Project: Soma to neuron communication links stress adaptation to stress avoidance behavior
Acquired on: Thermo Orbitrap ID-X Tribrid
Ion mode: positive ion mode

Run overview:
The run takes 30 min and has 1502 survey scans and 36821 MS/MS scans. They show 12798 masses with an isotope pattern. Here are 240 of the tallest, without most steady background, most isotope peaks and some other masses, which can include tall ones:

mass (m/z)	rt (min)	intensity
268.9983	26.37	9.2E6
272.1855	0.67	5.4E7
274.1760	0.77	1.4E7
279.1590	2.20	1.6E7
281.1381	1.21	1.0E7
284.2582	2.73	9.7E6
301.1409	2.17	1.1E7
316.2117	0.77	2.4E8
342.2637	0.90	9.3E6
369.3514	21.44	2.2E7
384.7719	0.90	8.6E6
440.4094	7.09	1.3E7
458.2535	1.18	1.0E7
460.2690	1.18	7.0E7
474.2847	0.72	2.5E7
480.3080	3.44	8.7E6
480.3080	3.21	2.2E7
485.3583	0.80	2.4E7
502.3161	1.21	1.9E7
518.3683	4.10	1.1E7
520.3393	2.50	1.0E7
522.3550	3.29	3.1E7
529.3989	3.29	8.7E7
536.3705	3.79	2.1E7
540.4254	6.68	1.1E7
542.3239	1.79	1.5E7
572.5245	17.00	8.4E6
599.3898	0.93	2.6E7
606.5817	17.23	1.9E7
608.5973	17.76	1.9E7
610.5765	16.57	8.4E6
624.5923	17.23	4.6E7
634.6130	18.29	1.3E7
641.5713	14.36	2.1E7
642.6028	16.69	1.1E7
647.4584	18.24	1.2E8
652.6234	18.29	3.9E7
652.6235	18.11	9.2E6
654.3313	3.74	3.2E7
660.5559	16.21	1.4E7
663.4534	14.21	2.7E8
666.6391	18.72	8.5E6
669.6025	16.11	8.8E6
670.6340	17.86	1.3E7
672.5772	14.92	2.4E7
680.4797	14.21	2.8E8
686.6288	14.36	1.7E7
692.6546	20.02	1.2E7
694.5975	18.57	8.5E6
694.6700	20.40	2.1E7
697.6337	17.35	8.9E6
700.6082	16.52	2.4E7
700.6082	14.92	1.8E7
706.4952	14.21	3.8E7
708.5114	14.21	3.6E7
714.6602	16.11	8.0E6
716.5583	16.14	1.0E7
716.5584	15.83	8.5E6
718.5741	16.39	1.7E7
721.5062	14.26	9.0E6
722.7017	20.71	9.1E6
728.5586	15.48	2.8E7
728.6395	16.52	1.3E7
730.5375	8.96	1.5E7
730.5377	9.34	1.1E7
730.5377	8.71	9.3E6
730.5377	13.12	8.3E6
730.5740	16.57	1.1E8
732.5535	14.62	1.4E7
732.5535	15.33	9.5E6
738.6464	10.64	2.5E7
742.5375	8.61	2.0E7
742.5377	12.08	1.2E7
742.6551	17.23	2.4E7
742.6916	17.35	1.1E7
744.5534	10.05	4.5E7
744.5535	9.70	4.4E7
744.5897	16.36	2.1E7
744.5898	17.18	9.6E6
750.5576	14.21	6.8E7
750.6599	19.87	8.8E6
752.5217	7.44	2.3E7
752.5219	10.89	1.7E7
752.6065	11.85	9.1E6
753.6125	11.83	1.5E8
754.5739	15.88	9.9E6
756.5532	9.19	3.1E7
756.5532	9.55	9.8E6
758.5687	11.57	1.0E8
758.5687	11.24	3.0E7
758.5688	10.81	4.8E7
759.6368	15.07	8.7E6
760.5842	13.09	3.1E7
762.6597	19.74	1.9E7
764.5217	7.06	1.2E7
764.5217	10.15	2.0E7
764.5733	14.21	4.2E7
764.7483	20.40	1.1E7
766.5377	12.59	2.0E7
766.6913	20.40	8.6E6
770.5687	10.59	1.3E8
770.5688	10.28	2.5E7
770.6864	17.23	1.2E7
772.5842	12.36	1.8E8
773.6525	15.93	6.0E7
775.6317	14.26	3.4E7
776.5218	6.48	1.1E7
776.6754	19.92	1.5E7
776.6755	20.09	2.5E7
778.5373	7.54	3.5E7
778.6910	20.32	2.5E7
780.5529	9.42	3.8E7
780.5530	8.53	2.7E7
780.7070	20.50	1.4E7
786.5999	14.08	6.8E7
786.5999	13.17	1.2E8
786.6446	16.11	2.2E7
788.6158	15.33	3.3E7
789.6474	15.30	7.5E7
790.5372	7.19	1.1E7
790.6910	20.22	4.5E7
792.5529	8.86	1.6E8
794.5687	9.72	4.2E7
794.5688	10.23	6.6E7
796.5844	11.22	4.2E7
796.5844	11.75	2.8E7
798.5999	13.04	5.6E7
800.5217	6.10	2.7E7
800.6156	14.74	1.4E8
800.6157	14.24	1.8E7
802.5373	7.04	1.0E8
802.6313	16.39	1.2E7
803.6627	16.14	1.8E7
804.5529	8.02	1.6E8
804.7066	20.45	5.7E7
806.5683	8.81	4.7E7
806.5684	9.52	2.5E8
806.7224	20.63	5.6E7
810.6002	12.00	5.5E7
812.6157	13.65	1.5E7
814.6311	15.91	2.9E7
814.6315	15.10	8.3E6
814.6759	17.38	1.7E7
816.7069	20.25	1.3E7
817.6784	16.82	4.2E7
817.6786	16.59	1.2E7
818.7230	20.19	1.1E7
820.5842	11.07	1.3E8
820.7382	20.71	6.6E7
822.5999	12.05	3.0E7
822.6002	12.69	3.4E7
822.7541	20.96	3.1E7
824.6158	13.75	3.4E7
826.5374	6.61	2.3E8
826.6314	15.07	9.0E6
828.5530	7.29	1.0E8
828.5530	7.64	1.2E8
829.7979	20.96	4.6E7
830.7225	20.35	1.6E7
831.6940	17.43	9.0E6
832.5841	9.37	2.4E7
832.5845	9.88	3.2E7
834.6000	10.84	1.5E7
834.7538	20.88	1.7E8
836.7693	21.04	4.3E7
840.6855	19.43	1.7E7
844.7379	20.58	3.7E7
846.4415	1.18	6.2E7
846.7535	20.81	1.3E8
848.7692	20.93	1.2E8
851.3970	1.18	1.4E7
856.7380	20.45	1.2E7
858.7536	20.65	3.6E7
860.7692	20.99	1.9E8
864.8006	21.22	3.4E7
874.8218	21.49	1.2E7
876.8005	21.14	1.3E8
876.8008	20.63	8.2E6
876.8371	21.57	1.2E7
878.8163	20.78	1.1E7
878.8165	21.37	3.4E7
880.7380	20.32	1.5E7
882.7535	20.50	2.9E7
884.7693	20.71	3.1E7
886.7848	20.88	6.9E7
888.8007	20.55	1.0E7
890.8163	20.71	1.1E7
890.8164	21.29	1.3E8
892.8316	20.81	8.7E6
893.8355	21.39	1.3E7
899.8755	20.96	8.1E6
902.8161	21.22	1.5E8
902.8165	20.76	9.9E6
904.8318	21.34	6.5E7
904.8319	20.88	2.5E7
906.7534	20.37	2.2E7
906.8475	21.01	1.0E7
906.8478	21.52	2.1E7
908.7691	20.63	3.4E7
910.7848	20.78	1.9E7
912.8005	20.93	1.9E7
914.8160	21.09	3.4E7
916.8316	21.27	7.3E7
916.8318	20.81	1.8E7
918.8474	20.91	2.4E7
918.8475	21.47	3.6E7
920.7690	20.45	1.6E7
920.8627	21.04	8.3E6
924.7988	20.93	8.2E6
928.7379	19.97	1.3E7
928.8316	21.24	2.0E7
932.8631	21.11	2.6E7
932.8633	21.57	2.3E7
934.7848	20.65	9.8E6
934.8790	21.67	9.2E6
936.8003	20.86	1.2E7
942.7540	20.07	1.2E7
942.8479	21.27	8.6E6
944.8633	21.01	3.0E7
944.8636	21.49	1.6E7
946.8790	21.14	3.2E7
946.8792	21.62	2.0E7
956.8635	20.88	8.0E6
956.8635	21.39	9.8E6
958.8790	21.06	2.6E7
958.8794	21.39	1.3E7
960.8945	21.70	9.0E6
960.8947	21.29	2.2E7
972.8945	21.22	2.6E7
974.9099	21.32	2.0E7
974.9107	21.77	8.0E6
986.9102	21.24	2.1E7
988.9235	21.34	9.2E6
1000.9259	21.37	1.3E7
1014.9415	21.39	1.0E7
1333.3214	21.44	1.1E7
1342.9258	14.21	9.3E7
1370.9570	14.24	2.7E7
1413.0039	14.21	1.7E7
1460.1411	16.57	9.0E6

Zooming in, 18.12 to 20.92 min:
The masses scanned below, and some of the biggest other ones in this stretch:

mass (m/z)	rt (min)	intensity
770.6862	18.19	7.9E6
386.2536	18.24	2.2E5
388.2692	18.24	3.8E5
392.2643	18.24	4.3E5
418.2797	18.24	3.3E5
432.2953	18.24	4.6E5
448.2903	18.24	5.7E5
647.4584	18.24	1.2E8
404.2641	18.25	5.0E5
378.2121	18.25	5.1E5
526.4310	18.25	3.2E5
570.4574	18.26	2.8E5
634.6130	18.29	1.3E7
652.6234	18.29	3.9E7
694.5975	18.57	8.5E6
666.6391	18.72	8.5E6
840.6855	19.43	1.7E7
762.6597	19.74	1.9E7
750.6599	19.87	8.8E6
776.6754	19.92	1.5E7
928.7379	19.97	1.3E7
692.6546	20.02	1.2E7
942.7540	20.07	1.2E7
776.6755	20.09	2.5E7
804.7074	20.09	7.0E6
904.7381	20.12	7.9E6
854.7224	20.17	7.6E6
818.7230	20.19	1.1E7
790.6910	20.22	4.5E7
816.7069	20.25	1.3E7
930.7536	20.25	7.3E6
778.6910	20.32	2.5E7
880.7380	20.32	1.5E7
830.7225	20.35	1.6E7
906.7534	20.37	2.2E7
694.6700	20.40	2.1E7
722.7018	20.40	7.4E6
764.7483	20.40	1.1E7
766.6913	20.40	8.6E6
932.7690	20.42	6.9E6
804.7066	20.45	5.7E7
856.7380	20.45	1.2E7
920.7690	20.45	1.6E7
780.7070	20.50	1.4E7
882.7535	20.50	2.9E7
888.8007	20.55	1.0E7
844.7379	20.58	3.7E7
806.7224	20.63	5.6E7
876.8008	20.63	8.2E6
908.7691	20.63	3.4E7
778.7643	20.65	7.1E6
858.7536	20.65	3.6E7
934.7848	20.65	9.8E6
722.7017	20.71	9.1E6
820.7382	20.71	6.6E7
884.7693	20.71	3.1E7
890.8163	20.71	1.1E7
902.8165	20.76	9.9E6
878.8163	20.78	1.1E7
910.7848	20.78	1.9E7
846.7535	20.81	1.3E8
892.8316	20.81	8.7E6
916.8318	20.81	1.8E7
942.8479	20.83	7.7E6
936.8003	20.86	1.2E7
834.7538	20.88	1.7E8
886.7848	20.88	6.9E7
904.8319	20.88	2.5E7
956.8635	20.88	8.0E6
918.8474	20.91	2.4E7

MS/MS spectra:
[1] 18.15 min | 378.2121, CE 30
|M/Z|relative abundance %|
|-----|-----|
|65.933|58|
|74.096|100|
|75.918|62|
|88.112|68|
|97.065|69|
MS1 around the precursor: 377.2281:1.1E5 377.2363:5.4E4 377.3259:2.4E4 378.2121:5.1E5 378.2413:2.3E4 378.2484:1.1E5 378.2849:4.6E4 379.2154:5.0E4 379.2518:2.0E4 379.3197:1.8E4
Ion formula C17H32NO8+; adduct and structure open. This scan alone may not settle the call. (p = 0.94).
Assigned peaks:
- m/z 97.065 C6H9O+

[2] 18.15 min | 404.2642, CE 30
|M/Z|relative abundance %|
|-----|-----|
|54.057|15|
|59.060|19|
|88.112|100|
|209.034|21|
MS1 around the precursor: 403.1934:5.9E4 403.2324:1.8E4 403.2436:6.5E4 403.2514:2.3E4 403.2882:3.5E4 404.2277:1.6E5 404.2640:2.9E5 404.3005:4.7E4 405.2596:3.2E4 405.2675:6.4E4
Best ion formula, uncertain: C20H38NO7+. This scan alone may not settle the call. (p = 0.83).
Assigned peaks:
- m/z 88.112 C5H14N+

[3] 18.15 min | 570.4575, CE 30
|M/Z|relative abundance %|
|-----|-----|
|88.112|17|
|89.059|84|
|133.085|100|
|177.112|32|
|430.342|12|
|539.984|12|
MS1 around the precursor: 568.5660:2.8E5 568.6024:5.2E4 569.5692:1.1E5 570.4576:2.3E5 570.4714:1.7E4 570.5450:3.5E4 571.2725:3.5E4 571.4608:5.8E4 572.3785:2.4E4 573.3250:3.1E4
Ion C29H64NO9+, likely [M+NH4]+ of C29H60O9; structure open. (p = 0.92).
Assigned peaks:
- m/z 89.059 C4H9O2+
- m/z 133.085 C6H13O3+
- m/z 177.112 C8H17O4+
Possible structures for C29H60O9 [M+NH4]+ (probability):
- CCCCCCCCCCCC(C)OCCOCCOCCOCCOCCOCCOCCOCCO 0.26
- CCCCCCCCCCCCCOCCOCCOCCOCCOCCOCCOCCOCCO 0.14
- CCCCCCCCCCC(CC)OCCOCCOCCOCCOCCOCCOCCOCCO (in silico) 0.04
- CCCCCCC(CCCCCC)OCCOCCOCCOCCOCCOCCOCCOCCO (in silico) 0.03
- something else 0.53

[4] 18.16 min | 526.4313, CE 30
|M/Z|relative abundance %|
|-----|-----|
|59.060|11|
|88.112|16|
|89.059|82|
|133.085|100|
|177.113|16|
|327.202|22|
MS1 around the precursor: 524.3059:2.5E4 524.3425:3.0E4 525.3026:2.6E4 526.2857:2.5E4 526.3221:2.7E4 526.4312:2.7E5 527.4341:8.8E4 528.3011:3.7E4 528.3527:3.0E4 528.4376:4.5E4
Ion C27H60NO8+, likely [M+NH4]+ of C27H56O8; structure open. (p = 0.97).
Possible structures for C27H56O8 [M+NH4]+ (probability):
- CCCCCCCCCCCCCOCCOCCOCCOCCOCCOCCOCCO 0.19
- CCCCCCCCCCCC(C)OCCOCCOCCOCCOCCOCCOCCO (in silico) 0.10
- something else 0.71

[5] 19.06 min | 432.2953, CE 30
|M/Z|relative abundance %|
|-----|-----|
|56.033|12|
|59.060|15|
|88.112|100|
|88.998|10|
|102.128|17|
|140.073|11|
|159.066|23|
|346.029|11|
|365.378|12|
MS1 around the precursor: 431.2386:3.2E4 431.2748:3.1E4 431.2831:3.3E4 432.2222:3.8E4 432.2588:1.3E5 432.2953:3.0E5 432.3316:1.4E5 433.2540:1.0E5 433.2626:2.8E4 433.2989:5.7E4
Best ion formula, uncertain: C22H42NO7+. This scan alone may not settle the call. (p = 0.88) The spectrum may be mixed.
Assigned peaks:
- m/z 88.112 C5H14N+
- m/z 102.128 C6H16N+
- m/z 159.066 C7H11O4+

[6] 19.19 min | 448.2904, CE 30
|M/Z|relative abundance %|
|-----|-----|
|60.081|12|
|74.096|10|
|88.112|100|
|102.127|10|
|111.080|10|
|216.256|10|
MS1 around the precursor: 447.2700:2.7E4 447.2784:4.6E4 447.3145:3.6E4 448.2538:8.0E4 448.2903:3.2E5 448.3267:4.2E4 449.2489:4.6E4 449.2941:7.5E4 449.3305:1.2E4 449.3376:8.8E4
The ion is best explained as C22H42NO8+.
Assigned peaks:
- m/z 111.080 C7H11O+

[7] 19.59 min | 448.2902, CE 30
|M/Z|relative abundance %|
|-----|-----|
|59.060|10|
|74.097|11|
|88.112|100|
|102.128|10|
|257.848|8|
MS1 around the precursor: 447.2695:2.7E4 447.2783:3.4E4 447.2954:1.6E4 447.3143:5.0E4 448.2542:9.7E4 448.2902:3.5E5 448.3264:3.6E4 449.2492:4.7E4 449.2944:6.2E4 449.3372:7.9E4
Small ions: 102.128 C6H16N+, 88.112 C5H14N+, 74.097 C4H12N+, 59.060 C2H7N2+. No confident formula. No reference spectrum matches.

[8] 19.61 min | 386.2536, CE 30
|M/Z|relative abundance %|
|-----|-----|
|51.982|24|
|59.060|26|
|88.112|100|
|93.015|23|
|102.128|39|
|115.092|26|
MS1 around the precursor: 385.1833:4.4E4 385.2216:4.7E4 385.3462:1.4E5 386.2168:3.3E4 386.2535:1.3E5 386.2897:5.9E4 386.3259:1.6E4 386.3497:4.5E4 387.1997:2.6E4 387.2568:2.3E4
Best ion formula, uncertain: C20H36NO6+. This scan alone may not settle the call. (p = 0.88) The spectrum may be mixed.
Assigned peaks:
- m/z 88.112 C5H14N+
- m/z 102.128 C6H16N+

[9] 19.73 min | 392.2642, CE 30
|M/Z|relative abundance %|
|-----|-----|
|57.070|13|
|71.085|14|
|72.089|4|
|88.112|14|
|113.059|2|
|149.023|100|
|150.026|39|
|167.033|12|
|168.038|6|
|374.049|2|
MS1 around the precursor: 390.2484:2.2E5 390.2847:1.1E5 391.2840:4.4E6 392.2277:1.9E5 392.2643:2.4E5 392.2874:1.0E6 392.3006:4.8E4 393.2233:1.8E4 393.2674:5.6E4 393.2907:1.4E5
Best ion formula, uncertain: C19H38NO7+. Another ion of the same compound would help confirm this. (p = 0.77) The spectrum may be mixed.
Assigned peaks:
- m/z 57.070 C4H9+
- m/z 71.085 C5H11+
- m/z 88.112 C5H14N+
- m/z 149.023 C8H5O3+
- m/z 167.033 C8H7O4+

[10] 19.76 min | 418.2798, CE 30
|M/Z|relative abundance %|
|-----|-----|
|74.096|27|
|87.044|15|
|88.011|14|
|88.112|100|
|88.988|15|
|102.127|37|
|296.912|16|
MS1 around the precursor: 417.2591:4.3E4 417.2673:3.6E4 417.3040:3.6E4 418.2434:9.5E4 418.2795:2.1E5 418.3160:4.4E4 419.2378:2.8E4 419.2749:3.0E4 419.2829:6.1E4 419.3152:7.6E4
Best ion formula, uncertain: C21H40NO7+. This scan alone may not settle the call. (p = 0.83).
Assigned peaks:
- m/z 74.096 C4H12N+
- m/z 87.044 C4H7O2+
- m/z 88.112 C5H14N+
- m/z 88.988 C2HO4+
- m/z 102.127 C6H16N+

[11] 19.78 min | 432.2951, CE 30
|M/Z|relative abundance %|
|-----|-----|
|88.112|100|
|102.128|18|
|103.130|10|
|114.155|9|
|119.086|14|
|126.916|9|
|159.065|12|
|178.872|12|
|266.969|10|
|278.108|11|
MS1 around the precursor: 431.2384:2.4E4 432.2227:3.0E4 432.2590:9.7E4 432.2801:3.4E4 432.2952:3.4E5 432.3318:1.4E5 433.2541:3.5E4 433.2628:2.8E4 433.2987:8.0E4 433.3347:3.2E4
Best ion formula, uncertain: C22H42NO7+. (p = 0.72).
Assigned peaks:
- m/z 88.112 C5H14N+
- m/z 102.128 C6H16N+
- m/z 119.086 C9H11+
- m/z 159.065 C7H11O4+
Possible structures for C22H38O7 [M+NH4]+ (probability):
- Ascorbyl palmitate, CCCCCCCCCCCCCCCC(=O)OCC(O)C1OC(=O)C(O)=C1O 0.14
- something else 0.86

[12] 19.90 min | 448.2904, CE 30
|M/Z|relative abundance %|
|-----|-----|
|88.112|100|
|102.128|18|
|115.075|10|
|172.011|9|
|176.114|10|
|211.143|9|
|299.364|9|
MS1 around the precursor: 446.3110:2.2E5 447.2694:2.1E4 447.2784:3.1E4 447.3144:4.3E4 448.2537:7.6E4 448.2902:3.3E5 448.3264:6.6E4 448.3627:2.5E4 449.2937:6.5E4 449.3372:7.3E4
Small ions: 102.128 C6H16N+, 88.112 C5H14N+. No confident formula. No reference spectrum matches.

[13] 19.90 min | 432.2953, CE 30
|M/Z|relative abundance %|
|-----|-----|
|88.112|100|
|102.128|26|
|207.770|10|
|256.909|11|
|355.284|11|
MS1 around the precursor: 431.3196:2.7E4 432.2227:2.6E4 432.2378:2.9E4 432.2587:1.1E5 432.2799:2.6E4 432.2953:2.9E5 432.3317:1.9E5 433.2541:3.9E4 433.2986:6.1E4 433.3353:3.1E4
Best ion formula, uncertain: C22H42NO7+. (p = 0.69) The spectrum may be mixed.
Assigned peaks:
- m/z 88.112 C5H14N+
- m/z 102.128 C6H16N+
- m/z 355.284 C21H39O4+ (CH3NO3 lost)

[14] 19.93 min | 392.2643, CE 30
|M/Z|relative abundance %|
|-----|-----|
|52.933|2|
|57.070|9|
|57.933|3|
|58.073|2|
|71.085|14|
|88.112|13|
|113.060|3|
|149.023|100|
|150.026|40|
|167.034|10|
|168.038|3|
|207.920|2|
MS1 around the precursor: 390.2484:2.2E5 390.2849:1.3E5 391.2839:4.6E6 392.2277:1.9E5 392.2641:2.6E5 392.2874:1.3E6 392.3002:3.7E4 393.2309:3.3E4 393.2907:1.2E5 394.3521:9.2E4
Best ion formula, uncertain: C19H38NO7+. Another ion of the same compound would help confirm this. (p = 0.70) The spectrum may be mixed.
Assigned peaks:
- m/z 57.070 C4H9+
- m/z 71.085 C5H11+
- m/z 88.112 C5H14N+
- m/z 149.023 C8H5O3+
- m/z 167.034 C8H7O4+

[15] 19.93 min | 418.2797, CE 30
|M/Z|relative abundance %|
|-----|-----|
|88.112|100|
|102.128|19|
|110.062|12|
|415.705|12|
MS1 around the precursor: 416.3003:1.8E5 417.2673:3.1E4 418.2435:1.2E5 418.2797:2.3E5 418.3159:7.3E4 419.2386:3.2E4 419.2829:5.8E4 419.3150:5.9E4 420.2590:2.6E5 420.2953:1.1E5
Best ion formula, uncertain: C21H40NO7+. This scan alone may not settle the call. (p = 0.83).
Assigned peaks:
- m/z 88.112 C5H14N+
- m/z 102.128 C6H16N+

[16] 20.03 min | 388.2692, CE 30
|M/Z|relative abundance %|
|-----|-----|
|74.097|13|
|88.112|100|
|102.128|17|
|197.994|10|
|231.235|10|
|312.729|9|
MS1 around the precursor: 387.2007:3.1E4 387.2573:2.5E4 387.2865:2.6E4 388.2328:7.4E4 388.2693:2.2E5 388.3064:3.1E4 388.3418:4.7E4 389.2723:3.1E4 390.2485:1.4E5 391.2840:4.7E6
Best ion formula, uncertain: C20H38NO6+. This scan alone may not settle the call. (p = 0.77).
Assigned peaks:
- m/z 74.097 C4H12N+
- m/z 88.112 C5H14N+
- m/z 102.128 C6H16N+

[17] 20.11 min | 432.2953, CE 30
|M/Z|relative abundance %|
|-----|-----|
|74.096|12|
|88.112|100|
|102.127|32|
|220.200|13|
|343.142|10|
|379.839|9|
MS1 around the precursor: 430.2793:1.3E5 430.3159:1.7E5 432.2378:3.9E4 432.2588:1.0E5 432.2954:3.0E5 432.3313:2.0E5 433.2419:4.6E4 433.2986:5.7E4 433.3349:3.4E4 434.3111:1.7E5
Best ion formula, uncertain: C22H42NO7+. (p = 0.50) The spectrum may be mixed.

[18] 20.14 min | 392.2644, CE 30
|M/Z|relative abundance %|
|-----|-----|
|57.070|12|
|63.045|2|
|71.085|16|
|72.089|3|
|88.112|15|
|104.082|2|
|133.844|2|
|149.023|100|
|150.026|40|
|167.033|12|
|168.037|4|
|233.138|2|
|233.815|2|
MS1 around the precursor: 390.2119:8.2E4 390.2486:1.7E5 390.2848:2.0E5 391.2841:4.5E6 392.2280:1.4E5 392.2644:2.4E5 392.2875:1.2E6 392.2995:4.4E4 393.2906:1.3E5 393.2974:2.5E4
Small ions: 88.112 C5H14N+, 71.085 C5H11+, 57.070 C4H9+. No confident formula. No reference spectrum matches. The spectrum may be mixed.

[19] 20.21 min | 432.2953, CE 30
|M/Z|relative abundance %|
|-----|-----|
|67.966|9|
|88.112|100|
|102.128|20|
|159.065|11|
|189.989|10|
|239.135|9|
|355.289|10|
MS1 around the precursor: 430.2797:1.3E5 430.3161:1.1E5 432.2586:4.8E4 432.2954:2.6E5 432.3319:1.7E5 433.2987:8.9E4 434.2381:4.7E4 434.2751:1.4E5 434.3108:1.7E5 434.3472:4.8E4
Best ion formula, uncertain: C22H42NO7+. (p = 0.72).
Assigned peaks:
- m/z 88.112 C5H14N+
- m/z 102.128 C6H16N+
- m/z 159.065 C7H11O4+
Possible structures for C22H38O7 [M+NH4]+ (probability):
- Ascorbyl palmitate, CCCCCCCCCCCCCCCC(=O)OCC(O)C1OC(=O)C(O)=C1O 0.14
- something else 0.86

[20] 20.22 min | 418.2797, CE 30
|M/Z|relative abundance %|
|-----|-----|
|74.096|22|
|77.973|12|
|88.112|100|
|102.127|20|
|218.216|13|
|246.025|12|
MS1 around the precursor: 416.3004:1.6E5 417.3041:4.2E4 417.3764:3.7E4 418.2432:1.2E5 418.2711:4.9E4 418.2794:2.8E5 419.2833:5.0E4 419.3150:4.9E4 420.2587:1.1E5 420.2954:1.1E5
Best ion formula, uncertain: C21H40NO7+. This scan alone may not settle the call. (p = 0.76).
Assigned peaks:
- m/z 74.096 C4H12N+
- m/z 88.112 C5H14N+
- m/z 102.127 C6H16N+

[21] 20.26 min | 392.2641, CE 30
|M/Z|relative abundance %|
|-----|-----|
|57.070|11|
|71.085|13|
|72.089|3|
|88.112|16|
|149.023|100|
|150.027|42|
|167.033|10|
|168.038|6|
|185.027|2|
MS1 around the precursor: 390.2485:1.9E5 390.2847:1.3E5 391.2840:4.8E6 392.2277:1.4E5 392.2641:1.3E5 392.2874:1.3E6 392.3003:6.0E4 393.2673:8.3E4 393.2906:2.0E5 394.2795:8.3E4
Small ions: 88.112 C5H14N+, 71.085 C5H11+, 57.070 C4H9+. No confident formula. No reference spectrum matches. The spectrum may be mixed.

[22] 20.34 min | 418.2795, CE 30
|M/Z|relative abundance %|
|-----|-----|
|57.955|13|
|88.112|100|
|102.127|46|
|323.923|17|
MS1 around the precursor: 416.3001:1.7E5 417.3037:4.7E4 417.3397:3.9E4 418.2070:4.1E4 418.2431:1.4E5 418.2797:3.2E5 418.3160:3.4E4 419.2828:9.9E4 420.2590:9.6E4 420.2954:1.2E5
Best ion formula, uncertain: C21H40NO7+. This scan alone may not settle the call. (p = 0.76).
Assigned peaks:
- m/z 88.112 C5H14N+
- m/z 102.127 C6H16N+

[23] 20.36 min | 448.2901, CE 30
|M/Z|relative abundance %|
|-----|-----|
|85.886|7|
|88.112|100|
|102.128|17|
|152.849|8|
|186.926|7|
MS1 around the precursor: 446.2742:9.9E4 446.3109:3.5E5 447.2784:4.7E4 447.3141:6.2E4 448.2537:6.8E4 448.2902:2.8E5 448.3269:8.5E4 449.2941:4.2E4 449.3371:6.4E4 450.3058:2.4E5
Small ions: 102.128 C6H16N+, 88.112 C5H14N+. Candidate ion formulas, none certain: C22H42NO8+, score 0.57. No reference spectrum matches.

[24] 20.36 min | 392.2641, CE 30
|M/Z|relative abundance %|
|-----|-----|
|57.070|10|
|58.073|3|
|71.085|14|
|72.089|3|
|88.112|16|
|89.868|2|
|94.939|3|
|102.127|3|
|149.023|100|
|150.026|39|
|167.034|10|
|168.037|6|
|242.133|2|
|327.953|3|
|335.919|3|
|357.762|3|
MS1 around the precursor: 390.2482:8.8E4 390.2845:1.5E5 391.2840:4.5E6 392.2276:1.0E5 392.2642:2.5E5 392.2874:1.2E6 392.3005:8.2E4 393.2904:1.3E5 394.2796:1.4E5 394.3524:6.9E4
Best ion formula, uncertain: C19H38NO7+. Another ion of the same compound would help confirm this. (p = 0.76) The spectrum may be mixed.
Assigned peaks:
- m/z 57.070 C4H9+
- m/z 71.085 C5H11+
- m/z 88.112 C5H14N+
- m/z 149.023 C8H5O3+
- m/z 167.034 C8H7O4+

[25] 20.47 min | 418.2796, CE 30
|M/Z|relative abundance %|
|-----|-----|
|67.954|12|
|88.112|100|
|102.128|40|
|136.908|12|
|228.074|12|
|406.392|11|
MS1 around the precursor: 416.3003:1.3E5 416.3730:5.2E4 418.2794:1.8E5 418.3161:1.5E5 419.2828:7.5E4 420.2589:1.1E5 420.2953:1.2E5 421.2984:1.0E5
Best ion formula, uncertain: C21H40NO7+. Another ion of the same compound would help confirm this. (p = 0.62).
Assigned peaks:
- m/z 88.112 C5H14N+
- m/z 102.128 C6H16N+

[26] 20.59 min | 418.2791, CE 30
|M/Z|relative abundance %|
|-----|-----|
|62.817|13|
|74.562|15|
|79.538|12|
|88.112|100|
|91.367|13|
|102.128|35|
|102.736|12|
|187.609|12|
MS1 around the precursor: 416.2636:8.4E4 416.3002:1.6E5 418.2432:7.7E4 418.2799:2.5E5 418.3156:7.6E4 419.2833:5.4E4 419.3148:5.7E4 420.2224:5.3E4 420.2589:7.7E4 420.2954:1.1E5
Best ion formula, uncertain: C21H40NO7+. Another ion of the same compound would help confirm this. (p = 0.57).
Assigned peaks:
- m/z 88.112 C5H14N+
- m/z 102.128 C6H16N+

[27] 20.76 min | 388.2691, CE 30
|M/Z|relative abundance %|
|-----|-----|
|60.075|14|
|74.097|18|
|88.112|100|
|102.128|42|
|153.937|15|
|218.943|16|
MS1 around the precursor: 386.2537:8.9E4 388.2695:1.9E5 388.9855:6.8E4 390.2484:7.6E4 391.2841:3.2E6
Best ion formula, uncertain: C20H38NO6+. (p = 0.81)

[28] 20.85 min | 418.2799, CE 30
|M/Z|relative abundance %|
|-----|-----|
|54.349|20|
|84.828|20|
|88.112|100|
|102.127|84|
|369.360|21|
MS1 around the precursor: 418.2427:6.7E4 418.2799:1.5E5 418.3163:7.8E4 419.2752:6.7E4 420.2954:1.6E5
Best ion formula, uncertain: C21H40NO7+. This scan alone may not settle the call. (p = 0.81).
Assigned peaks:
- m/z 88.112 C5H14N+
- m/z 102.127 C6H16N+

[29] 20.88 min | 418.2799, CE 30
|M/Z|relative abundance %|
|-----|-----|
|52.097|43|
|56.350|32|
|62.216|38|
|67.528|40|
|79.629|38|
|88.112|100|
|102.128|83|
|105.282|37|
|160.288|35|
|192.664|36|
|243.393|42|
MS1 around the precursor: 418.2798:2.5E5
Best ion formula, uncertain: C21H40NO7+. This scan alone may not settle the call. Some main peaks are unassigned, so the spectrum may be mixed.

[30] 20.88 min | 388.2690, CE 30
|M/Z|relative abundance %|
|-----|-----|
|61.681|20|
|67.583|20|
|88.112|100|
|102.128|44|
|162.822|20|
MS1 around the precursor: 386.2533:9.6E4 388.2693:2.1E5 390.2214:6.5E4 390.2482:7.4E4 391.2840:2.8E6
Best ion formula, uncertain: C20H38NO6+. This scan alone may not settle the call. (p = 0.88).
Assigned peaks:
- m/z 88.112 C5H14N+
- m/z 102.128 C6H16N+

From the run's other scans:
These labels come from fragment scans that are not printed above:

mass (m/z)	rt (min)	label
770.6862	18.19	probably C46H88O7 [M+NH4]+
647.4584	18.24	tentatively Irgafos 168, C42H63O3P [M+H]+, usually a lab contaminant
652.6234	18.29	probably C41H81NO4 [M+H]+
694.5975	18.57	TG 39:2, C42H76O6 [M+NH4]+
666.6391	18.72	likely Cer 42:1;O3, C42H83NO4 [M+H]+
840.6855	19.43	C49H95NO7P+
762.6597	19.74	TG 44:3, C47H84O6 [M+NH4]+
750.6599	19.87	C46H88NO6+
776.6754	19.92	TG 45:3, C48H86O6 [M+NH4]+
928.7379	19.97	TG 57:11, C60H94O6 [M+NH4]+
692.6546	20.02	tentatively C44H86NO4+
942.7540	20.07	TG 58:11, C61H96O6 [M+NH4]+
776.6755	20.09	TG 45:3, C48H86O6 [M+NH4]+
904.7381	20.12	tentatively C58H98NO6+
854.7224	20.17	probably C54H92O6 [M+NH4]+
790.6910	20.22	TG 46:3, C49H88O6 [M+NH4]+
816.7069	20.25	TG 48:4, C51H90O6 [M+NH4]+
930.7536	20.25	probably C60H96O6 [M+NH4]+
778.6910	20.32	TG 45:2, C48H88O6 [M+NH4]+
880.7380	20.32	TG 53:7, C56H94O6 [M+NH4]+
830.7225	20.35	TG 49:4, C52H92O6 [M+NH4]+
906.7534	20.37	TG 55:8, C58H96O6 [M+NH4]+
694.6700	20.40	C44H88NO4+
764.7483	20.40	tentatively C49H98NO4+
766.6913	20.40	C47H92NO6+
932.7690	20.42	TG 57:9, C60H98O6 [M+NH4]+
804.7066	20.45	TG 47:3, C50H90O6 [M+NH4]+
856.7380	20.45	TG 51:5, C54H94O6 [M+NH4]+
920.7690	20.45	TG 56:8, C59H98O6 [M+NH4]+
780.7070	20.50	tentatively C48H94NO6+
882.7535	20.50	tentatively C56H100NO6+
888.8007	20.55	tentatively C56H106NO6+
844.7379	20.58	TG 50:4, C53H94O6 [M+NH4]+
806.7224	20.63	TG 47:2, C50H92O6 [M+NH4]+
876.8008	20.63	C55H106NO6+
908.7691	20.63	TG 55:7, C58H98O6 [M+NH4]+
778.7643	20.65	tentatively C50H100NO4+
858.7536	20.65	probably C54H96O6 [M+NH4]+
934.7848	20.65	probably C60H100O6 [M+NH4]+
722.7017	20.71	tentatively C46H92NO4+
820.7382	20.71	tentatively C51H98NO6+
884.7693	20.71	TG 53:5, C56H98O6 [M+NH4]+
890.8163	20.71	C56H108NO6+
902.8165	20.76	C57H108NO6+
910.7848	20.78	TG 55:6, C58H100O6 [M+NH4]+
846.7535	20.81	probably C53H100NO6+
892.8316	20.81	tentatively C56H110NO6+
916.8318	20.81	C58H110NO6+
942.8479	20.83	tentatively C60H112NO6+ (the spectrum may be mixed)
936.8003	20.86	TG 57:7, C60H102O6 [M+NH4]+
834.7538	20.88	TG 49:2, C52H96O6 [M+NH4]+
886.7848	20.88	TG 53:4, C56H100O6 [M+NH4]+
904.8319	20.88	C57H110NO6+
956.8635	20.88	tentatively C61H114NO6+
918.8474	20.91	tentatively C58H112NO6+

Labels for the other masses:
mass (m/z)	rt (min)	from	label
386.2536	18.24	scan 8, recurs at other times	tentatively C20H36NO6+ (the spectrum may be mixed) (perhaps background, or a peak's tail)
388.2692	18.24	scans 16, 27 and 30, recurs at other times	tentatively C20H38NO6+ (perhaps background, or a peak's tail)
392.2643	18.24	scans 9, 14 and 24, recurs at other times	tentatively C19H38NO7+ (the spectrum may be mixed) (perhaps background, or a peak's tail)
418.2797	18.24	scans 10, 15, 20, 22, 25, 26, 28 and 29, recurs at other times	tentatively C21H40NO7+ (perhaps background, or a peak's tail)
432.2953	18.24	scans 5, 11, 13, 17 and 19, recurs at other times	tentatively C22H42NO7+ (the spectrum may be mixed) (perhaps background, or a peak's tail)
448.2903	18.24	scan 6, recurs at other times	C22H42NO8+ (perhaps background, or a peak's tail)
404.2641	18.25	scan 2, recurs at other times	tentatively C20H38NO7+ (perhaps background, or a peak's tail)
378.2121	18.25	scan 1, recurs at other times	probably C17H32NO8+ (perhaps background, or a peak's tail)
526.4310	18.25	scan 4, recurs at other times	probably C27H56O8 [M+NH4]+ (perhaps background, or a peak's tail)
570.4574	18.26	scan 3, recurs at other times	probably C29H60O9 [M+NH4]+ (perhaps background, or a peak's tail)
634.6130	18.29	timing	probably [M+H-H2O]+ of the molecule that gives 652.6234 (C41H81NO4)
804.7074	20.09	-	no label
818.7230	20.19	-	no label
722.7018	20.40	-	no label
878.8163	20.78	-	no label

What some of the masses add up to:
- At 18.29 min, 2 masses probably come from one molecule, C41H81NO4: 652.6234 [M+H]+ and 634.6130 [M+H-H2O]+.